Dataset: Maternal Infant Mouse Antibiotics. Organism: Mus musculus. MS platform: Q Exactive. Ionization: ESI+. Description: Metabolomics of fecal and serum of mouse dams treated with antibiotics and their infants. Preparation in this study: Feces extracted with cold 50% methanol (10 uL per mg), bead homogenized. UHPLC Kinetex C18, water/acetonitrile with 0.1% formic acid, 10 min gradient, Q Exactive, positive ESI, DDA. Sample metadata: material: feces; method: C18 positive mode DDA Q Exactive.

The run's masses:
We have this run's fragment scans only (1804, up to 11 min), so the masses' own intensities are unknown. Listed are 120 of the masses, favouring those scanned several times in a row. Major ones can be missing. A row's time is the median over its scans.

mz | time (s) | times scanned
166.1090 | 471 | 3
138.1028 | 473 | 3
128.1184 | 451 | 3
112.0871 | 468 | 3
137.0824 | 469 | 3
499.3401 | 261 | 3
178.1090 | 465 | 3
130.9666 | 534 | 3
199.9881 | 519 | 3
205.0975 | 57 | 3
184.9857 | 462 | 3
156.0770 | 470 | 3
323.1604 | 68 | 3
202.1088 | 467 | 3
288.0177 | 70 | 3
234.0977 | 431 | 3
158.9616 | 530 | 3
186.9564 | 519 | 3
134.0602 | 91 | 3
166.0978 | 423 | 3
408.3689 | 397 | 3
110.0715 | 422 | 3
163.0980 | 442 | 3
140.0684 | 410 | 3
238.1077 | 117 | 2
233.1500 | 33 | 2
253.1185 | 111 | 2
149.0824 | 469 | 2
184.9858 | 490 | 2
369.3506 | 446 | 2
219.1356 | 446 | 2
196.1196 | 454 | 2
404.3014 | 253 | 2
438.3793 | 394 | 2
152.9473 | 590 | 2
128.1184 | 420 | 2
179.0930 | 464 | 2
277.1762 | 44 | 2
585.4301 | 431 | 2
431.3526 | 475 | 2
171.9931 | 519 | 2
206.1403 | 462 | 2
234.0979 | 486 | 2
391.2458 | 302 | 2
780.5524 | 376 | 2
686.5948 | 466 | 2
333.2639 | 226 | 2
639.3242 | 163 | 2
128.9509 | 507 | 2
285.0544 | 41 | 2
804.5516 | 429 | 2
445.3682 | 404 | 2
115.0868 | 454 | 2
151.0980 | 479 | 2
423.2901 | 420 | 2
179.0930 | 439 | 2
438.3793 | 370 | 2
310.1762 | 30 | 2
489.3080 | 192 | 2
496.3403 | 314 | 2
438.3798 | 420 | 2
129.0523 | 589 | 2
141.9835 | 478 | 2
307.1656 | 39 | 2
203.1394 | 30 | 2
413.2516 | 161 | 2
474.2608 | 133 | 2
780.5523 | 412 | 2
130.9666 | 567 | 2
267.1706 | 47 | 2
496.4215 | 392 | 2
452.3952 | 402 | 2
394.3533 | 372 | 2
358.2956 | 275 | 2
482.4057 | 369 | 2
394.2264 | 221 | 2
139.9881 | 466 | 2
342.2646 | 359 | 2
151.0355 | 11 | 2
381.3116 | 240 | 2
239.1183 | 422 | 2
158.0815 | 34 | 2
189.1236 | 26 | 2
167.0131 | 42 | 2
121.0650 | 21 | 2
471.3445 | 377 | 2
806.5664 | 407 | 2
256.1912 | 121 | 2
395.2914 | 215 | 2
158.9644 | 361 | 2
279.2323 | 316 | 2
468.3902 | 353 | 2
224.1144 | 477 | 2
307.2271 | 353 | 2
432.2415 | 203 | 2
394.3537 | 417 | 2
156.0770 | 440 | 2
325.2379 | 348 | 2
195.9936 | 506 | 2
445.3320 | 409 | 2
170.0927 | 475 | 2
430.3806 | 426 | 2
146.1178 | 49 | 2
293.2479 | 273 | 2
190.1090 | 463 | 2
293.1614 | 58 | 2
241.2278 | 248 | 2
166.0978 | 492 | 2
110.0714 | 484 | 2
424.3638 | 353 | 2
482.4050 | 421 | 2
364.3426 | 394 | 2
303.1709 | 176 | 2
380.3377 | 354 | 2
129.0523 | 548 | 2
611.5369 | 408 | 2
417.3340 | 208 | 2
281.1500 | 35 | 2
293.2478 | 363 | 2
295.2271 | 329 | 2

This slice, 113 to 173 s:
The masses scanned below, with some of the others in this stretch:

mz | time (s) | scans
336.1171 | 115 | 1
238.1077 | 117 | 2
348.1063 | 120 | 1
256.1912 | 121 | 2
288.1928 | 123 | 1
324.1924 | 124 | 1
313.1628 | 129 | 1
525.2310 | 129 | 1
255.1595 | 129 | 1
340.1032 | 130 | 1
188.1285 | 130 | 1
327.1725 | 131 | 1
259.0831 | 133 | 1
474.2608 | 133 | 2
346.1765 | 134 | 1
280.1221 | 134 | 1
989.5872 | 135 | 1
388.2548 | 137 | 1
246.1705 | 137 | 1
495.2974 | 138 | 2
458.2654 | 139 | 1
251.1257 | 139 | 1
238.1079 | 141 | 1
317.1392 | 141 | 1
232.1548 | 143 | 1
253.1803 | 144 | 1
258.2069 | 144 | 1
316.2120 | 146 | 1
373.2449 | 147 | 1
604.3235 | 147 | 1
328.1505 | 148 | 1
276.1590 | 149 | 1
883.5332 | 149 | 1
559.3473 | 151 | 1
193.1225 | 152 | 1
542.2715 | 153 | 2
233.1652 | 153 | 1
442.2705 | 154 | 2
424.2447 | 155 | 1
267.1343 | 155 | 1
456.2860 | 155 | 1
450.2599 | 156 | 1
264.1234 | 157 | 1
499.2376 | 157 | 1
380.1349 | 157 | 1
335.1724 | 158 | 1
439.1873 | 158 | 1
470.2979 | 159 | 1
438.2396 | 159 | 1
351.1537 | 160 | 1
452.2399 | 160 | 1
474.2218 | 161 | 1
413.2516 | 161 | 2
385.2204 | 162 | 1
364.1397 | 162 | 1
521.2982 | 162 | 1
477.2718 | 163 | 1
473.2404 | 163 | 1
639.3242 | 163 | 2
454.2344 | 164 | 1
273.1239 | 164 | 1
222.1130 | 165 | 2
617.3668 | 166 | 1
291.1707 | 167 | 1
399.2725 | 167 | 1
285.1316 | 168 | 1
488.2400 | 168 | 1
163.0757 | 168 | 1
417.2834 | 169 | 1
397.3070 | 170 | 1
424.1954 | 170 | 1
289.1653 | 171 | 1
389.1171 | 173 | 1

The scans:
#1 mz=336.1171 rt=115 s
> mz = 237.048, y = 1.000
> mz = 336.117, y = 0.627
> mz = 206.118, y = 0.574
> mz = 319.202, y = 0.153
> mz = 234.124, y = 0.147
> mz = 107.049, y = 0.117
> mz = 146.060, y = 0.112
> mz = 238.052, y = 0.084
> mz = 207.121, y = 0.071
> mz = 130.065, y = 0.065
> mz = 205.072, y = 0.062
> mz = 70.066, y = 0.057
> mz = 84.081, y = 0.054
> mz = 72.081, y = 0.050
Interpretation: Ion C13H19N3NaO6+, likely [M+Na]+ of C13H19N3O6; structure open. Another ion of the same compound would help confirm this. (p = 0.73)

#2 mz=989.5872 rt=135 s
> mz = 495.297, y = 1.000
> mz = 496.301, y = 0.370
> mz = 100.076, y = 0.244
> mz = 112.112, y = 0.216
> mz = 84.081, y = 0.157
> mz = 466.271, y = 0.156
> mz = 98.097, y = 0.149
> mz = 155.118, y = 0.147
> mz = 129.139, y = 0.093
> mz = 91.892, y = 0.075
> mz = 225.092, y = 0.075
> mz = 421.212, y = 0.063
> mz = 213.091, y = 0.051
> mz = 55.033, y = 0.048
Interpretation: Best ion formula, uncertain: C56H77N8O8+. (p = 0.69)

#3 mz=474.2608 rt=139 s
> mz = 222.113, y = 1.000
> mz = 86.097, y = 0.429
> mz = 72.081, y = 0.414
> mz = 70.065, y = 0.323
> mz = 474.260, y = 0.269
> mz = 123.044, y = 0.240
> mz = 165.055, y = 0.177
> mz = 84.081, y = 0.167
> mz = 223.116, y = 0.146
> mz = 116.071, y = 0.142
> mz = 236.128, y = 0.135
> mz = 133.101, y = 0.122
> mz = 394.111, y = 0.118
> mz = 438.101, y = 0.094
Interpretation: [M+H]+ of C25H35N3O6; probably Di-dihydrocaffeoyl spermidine, O=C(CCc1ccc(O)c(O)c1)NCCCCNCCCNC(=O)CCc1ccc(O)c(O)c1 or a near isomer. (p = 0.79).
Chance of each structure for C25H35N3O6 [M+H]+:
- 48% Di-dihydrocaffeoyl spermidine, O=C(CCc1ccc(O)c(O)c1)NCCCCNCCCNC(=O)CCc1ccc(O)c(O)c1
- 5% NCCCNCCCCN(C(=O)CCc1ccc(O)c(O)c1)C(=O)CCc1ccc(O)c(O)c1
- 4% NCCCCN(CCCNC(=O)CCc1ccc(O)c(O)c1)C(=O)CCc1ccc(O)c(O)c1
- 3% NCCCN(CCCCNC(=O)CCc1ccc(O)c(O)c1)C(=O)CCc1ccc(O)c(O)c1
- 40% not listed

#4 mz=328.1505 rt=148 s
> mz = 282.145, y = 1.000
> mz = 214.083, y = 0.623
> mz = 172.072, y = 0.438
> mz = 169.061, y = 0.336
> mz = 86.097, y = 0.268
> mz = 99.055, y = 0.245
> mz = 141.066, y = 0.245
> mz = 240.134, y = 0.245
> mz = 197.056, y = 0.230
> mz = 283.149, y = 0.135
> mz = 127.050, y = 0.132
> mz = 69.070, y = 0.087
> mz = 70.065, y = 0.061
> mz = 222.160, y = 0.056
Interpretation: Ion C14H22N3O6+, likely [M+H]+ of C14H21N3O6; structure open. (p = 0.79)

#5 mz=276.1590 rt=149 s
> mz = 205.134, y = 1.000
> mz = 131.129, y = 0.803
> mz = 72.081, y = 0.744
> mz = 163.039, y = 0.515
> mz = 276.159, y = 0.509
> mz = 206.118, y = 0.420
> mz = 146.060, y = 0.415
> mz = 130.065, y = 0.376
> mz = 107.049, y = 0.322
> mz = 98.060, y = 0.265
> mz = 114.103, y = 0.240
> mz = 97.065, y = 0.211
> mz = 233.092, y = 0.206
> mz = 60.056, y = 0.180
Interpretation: By mass alone: 131.129 C5H15N4+, 130.065 C9H8N+, 107.049 C7H7O+, 98.060 C5H8NO+, 72.081 C4H10N+. Often a marker: 130.065 (indole methylene); isomers are possible.

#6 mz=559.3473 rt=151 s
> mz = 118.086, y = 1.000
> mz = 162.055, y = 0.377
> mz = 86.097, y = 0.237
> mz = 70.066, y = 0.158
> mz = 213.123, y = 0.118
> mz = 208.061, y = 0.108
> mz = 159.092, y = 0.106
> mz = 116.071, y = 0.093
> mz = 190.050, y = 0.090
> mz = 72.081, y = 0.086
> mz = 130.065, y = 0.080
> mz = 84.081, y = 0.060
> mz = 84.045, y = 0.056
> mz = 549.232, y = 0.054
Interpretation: By mass alone: 159.092 C10H11N2+, 118.086 C5H12NO2+, 116.071 C5H10NO2+, 86.097 C5H12N+, 70.066 C4H8N+. Often a marker: 86.097 (leucine or isoleucine immonium), 70.066 (proline immonium); isomers are possible.

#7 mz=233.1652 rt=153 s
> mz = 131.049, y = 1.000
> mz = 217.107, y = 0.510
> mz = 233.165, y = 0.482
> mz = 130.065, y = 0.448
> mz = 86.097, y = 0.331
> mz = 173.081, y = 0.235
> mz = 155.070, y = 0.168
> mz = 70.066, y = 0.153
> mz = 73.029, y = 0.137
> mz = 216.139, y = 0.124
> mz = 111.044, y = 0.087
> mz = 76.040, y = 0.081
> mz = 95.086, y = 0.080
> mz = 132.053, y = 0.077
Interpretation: Ion C14H21N2O+, likely [M+H]+ of C14H20N2O; structure open. (p = 0.83)

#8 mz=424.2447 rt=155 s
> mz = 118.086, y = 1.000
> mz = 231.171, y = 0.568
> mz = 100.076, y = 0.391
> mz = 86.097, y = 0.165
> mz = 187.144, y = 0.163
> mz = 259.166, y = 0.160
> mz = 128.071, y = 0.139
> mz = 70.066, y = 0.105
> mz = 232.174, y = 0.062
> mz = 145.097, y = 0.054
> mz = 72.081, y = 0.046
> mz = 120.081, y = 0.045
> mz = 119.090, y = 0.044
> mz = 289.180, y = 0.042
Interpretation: Ion C21H34N3O6+, likely [M+H]+ of C21H33N3O6; structure open. (p = 0.95) Class: Carboxylic acids and derivatives.

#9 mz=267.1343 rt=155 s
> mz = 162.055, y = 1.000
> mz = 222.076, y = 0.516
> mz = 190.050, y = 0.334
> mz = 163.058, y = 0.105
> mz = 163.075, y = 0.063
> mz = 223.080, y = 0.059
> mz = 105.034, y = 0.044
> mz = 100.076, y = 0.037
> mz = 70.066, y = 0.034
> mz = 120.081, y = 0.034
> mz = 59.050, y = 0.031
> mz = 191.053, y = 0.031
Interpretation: Ion formula C13H19N2O4+; adduct and structure open. (p = 0.97)

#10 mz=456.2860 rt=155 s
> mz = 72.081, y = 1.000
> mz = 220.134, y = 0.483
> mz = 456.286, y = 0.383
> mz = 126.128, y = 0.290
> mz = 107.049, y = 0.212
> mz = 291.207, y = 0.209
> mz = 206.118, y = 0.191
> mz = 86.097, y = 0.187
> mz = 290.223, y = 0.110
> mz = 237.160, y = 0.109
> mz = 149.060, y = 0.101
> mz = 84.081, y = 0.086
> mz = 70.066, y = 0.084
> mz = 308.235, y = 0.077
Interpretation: Ion formula C26H38N3O4+; adduct and structure open. (p = 0.97) Class: Phenols.

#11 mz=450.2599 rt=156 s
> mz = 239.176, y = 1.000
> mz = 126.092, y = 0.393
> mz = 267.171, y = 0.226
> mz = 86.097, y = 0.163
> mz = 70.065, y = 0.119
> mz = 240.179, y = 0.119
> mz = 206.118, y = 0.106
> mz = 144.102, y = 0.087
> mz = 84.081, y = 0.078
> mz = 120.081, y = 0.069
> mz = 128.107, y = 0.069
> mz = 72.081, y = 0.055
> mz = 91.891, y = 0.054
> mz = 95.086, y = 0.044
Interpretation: Best ion formula, uncertain: C23H36N3O6+. (p = 0.70)

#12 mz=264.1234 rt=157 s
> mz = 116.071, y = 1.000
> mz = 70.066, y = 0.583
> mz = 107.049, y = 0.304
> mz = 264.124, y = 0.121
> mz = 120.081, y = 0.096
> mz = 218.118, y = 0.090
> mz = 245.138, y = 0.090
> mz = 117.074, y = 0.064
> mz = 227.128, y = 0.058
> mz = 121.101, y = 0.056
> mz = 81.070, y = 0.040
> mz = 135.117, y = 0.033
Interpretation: Ion C14H18NO4+, likely [M+H]+ of C14H17NO4; structure open. (p = 0.99). Class: Carboxylic acids and derivatives.
Chance of each structure for C14H17NO4 [M+H]+:
- 19% O=C(O)C1CCCN1C(=O)CCc1ccc(O)cc1 (in silico)
- 81% not listed

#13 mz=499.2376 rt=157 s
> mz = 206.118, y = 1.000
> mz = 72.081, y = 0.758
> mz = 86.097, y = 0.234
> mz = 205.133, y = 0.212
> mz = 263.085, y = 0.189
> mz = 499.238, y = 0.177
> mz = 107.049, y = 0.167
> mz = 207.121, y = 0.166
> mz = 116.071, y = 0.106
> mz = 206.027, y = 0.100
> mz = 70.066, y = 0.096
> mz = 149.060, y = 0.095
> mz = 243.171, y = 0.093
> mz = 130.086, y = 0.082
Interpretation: Candidate ion formulas, none certain: C26H35N4O4S+, score 0.30. By mass alone: 116.071 C5H10NO2+, 107.049 C7H7O+, 86.097 C5H12N+, 72.081 C4H10N+, 70.066 C4H8N+. Often a marker: 86.097 (leucine or isoleucine immonium); isomers are possible.

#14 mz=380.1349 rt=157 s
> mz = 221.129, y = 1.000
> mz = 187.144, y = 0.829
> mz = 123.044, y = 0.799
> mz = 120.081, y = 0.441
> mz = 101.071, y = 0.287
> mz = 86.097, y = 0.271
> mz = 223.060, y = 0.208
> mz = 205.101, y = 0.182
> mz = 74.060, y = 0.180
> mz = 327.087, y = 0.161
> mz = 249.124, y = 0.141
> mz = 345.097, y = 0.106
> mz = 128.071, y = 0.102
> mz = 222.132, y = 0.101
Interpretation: Precursor loses H2O + NH3 to 345.097. By mass alone: 123.044 C7H7O2+, 120.081 C8H10N+, 101.071 C4H9N2O+, 86.097 C5H12N+, 74.060 C3H8NO+. Often a marker: 120.081 (phenylalanine immonium), 86.097 (leucine or isoleucine immonium); isomers are possible.

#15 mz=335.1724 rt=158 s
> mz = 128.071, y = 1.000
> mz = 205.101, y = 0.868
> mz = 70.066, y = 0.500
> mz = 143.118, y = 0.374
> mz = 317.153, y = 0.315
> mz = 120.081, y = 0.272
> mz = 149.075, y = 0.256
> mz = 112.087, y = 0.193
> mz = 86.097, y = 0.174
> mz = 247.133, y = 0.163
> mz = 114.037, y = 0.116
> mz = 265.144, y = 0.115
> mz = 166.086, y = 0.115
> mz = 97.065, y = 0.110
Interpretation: By mass alone: 143.118 C7H15N2O+, 128.071 C6H10NO2+, 120.081 C8H10N+, 112.087 C5H10N3+, 70.066 C4H8N+. Often a marker: 120.081 (phenylalanine immonium), 70.066 (proline immonium); isomers are possible.

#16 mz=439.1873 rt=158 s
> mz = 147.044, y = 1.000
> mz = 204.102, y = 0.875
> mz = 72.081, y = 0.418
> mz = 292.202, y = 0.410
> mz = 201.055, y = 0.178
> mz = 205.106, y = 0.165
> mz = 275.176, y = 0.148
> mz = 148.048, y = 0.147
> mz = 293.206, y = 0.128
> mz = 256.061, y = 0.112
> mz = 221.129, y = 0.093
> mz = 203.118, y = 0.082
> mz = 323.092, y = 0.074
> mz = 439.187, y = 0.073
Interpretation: Ion C24H27N2O6+, likely [M+H]+ of C24H26N2O6; structure open. This scan alone may not settle the call. (p = 0.80)

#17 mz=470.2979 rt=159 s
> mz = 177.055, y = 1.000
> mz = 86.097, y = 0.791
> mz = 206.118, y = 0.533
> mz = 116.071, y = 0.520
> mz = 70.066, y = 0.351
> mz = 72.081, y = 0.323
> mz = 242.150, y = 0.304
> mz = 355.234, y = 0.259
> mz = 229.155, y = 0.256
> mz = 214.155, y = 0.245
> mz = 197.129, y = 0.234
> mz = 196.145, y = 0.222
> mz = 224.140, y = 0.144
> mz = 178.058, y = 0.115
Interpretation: Ion C22H40N5O6+, likely [M+H]+ of C22H39N5O6; structure open. (p = 0.99).
Chance of each structure for C22H39N5O6 [M+H]+:
- 11% Gln-Leu-Leu-Pro, CC(C)CC(NC(=O)C(N)CCC(N)=O)C(=O)NC(CC(C)C)C(=O)N1CCCC1C(=O)O
- 89% not listed

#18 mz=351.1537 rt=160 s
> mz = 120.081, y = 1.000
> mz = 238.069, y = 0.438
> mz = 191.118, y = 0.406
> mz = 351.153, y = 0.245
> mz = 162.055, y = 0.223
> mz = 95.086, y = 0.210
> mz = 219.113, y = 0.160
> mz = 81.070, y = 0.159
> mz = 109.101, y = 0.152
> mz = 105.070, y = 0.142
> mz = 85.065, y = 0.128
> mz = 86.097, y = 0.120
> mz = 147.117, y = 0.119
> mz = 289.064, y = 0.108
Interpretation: Ion C15H24N2NaO6+, likely [M+Na]+ of C15H24N2O6; structure open. Another ion of the same compound would help confirm this. (p = 0.80)

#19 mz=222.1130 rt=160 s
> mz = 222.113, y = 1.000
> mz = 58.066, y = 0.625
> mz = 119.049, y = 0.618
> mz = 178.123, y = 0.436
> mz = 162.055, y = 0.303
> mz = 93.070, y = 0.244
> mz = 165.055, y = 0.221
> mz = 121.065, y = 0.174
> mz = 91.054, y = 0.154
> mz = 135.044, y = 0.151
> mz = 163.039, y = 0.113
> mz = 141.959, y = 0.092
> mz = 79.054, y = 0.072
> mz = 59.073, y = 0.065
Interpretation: Ion formula C12H16NO3+; adduct and structure open. (p = 1.00)

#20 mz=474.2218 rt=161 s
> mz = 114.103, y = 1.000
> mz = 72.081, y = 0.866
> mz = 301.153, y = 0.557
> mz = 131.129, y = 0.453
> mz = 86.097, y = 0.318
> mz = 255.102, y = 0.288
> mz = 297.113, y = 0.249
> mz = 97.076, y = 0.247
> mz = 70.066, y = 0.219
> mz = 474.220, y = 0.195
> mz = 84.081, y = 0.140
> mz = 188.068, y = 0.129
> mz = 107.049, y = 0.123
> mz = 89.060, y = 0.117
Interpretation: Ion C22H33N3NaO7+, likely [M+Na]+ of C22H33N3O7; structure open. (p = 0.84) Class: Carboxylic acids and derivatives. Another ion of the same compound would help confirm this.

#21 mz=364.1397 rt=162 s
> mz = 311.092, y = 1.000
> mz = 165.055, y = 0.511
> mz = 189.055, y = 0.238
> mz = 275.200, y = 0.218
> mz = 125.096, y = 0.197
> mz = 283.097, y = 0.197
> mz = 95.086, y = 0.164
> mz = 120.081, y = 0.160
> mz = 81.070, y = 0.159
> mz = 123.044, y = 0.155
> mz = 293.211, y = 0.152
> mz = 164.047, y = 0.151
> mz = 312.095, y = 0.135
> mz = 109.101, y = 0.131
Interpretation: Ion C18H22NO7+, likely [M+NH4]+ of C18H18O7; structure open. (p = 0.96)

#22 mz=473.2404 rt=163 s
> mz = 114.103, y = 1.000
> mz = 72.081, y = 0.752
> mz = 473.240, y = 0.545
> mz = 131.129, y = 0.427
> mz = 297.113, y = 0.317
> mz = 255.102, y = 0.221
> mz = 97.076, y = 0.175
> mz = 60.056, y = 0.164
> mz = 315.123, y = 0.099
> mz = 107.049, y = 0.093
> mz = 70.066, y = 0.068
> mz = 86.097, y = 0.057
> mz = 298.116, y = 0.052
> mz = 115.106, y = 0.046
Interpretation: Ion C24H33N4O6+, likely [M+H]+ of C24H32N4O6; structure open. (p = 0.94)

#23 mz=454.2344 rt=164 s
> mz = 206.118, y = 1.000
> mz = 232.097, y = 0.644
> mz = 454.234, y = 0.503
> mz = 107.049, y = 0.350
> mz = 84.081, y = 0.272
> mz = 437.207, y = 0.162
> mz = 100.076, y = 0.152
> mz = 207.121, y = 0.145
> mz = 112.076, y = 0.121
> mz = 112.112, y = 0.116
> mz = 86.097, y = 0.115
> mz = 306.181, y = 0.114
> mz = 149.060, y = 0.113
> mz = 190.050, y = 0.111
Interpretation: Ion formula C25H32N3O5+; adduct and structure open. (p = 0.98)

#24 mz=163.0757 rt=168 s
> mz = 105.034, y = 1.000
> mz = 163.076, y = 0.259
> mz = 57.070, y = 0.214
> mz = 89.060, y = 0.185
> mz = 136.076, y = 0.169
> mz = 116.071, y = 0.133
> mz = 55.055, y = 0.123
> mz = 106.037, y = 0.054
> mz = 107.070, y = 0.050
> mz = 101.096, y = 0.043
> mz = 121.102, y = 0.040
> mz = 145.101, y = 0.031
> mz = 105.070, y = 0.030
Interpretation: Ion formula C10H11O2+; adduct and structure open. (p = 1.00).
Chance of each structure for C10H10O2 [M+H]+:
- 48% Benzoylacetone, CC(=O)CC(=O)c1ccccc1
- 10% Allyl benzoate, C=CCOC(=O)c1ccccc1
- 42% not listed

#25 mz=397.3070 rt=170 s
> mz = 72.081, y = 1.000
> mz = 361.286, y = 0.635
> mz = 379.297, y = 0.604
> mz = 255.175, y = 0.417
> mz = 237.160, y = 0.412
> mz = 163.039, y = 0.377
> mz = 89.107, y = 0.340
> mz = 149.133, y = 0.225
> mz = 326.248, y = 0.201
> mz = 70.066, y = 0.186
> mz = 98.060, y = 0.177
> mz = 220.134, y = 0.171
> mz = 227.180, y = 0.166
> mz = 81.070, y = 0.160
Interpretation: Ion C22H41N2O4+, likely [M+H]+ of C22H40N2O4; structure open. (p = 0.94).
Chance of each structure for C22H40N2O4 [M+H]+:
- 16% CCCCCC(O)C=CC1C(O)CC(O)C1CC=CCC(=O)NCCCCN (in silico)
- 84% not listed

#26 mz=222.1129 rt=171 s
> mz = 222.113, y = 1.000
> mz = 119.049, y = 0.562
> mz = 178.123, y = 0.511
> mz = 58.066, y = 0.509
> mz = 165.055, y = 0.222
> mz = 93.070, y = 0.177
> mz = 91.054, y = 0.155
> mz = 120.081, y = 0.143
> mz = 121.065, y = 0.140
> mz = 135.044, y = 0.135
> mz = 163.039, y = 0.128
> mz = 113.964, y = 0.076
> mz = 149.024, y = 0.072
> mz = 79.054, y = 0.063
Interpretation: Ion formula C12H16NO3+; adduct and structure open. (p = 1.00)

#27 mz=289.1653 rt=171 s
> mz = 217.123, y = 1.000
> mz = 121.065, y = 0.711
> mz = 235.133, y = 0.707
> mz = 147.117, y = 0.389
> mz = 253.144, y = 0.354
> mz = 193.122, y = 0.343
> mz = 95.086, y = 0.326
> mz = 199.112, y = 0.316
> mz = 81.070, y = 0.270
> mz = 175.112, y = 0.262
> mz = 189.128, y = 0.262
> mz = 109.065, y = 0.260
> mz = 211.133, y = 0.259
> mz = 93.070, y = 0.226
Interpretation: Ion C14H25O6+, likely [M+H]+ of C14H24O6; structure open. (p = 0.98).
Chance of each structure for C14H24O6 [M+H]+:
- 30% 3,10-dihydroxy-4,9-dimethyldodec-6-enedioic acid, CC(CC=CCC(C)C(O)CC(=O)O)C(O)CC(=O)O
- 70% not listed

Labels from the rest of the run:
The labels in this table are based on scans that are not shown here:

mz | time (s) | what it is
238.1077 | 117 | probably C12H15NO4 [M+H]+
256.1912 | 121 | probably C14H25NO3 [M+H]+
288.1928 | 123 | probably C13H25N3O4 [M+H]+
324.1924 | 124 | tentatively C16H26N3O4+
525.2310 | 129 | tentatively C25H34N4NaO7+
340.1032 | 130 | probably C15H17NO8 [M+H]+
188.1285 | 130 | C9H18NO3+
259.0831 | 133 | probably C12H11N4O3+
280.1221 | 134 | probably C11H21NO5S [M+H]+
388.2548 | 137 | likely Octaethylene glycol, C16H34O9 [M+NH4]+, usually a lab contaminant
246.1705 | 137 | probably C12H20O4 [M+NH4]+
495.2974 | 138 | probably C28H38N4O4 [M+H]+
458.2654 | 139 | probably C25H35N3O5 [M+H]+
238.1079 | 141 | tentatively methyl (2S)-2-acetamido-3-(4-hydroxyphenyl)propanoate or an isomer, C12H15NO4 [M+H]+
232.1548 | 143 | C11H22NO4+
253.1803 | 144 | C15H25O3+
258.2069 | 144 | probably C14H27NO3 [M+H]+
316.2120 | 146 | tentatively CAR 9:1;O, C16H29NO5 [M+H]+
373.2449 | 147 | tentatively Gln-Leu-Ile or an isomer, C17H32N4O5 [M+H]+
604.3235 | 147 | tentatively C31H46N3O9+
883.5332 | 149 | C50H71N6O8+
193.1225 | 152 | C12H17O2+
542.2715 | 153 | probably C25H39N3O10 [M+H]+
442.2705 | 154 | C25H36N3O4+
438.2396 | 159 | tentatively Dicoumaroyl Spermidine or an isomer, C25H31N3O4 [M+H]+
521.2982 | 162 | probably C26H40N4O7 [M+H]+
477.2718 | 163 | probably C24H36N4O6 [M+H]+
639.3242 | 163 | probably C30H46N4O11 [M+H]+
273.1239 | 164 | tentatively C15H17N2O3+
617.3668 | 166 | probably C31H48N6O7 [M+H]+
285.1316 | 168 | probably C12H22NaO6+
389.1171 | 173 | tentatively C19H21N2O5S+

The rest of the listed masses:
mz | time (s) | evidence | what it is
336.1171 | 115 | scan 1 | probably C13H19N3O6 [M+Na]+
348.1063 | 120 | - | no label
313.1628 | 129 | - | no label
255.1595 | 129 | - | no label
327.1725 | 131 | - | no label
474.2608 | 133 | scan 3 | likely Di-dihydrocaffeoyl spermidine or an isomer, C25H35N3O6 [M+H]+
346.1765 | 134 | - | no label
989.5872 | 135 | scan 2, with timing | probably [2M+H]+ of the molecule that gives 495.2974 (C28H38N4O4)
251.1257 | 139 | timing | probably [M+Na]+ of the molecule that gives 246.1705 (C12H20O4)
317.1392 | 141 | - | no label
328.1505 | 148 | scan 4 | probably C14H21N3O6 [M+H]+
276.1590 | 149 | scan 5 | no label
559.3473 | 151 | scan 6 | no label
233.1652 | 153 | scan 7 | probably C14H20N2O [M+H]+
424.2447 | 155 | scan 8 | probably C21H33N3O6 [M+H]+
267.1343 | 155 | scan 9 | C13H19N2O4+
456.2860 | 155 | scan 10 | C26H38N3O4+
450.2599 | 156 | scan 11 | tentatively C23H36N3O6+
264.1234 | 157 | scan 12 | probably C14H17NO4 [M+H]+
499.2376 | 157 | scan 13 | no label
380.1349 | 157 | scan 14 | no label
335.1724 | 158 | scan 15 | no label
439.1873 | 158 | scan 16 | probably C24H26N2O6 [M+H]+
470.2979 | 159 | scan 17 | probably C22H39N5O6 [M+H]+
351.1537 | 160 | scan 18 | probably C15H24N2O6 [M+Na]+
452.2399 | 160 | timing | probably [M+H]+ of the molecule that gives 474.2218 (C22H33N3O7)
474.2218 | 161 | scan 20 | probably C22H33N3O7 [M+Na]+
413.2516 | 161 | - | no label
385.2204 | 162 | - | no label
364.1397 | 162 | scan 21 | probably C18H18O7 [M+NH4]+
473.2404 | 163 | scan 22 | probably C24H32N4O6 [M+H]+
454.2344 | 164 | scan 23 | C25H32N3O5+
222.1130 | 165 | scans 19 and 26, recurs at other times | C12H16NO3+ (perhaps background, or a peak's tail)
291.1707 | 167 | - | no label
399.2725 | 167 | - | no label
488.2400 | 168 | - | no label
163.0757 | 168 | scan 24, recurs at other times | C10H11O2+ (perhaps background, or a peak's tail)
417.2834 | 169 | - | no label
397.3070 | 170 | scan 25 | probably C22H40N2O4 [M+H]+
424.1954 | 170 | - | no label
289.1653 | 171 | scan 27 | probably C14H24O6 [M+H]+

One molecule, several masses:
- At 137 s, 2 masses probably come from one molecule, C12H20O4: 246.1705 [M+NH4]+ and 251.1257 [M+Na]+.
- At 138 s, 2 masses probably come from one molecule, C28H38N4O4: 495.2974 [M+H]+ and 989.5872 [2M+H]+.
- At 161 s, 2 masses probably come from one molecule, C22H33N3O7: 474.2218 [M+Na]+ and 452.2399 [M+H]+.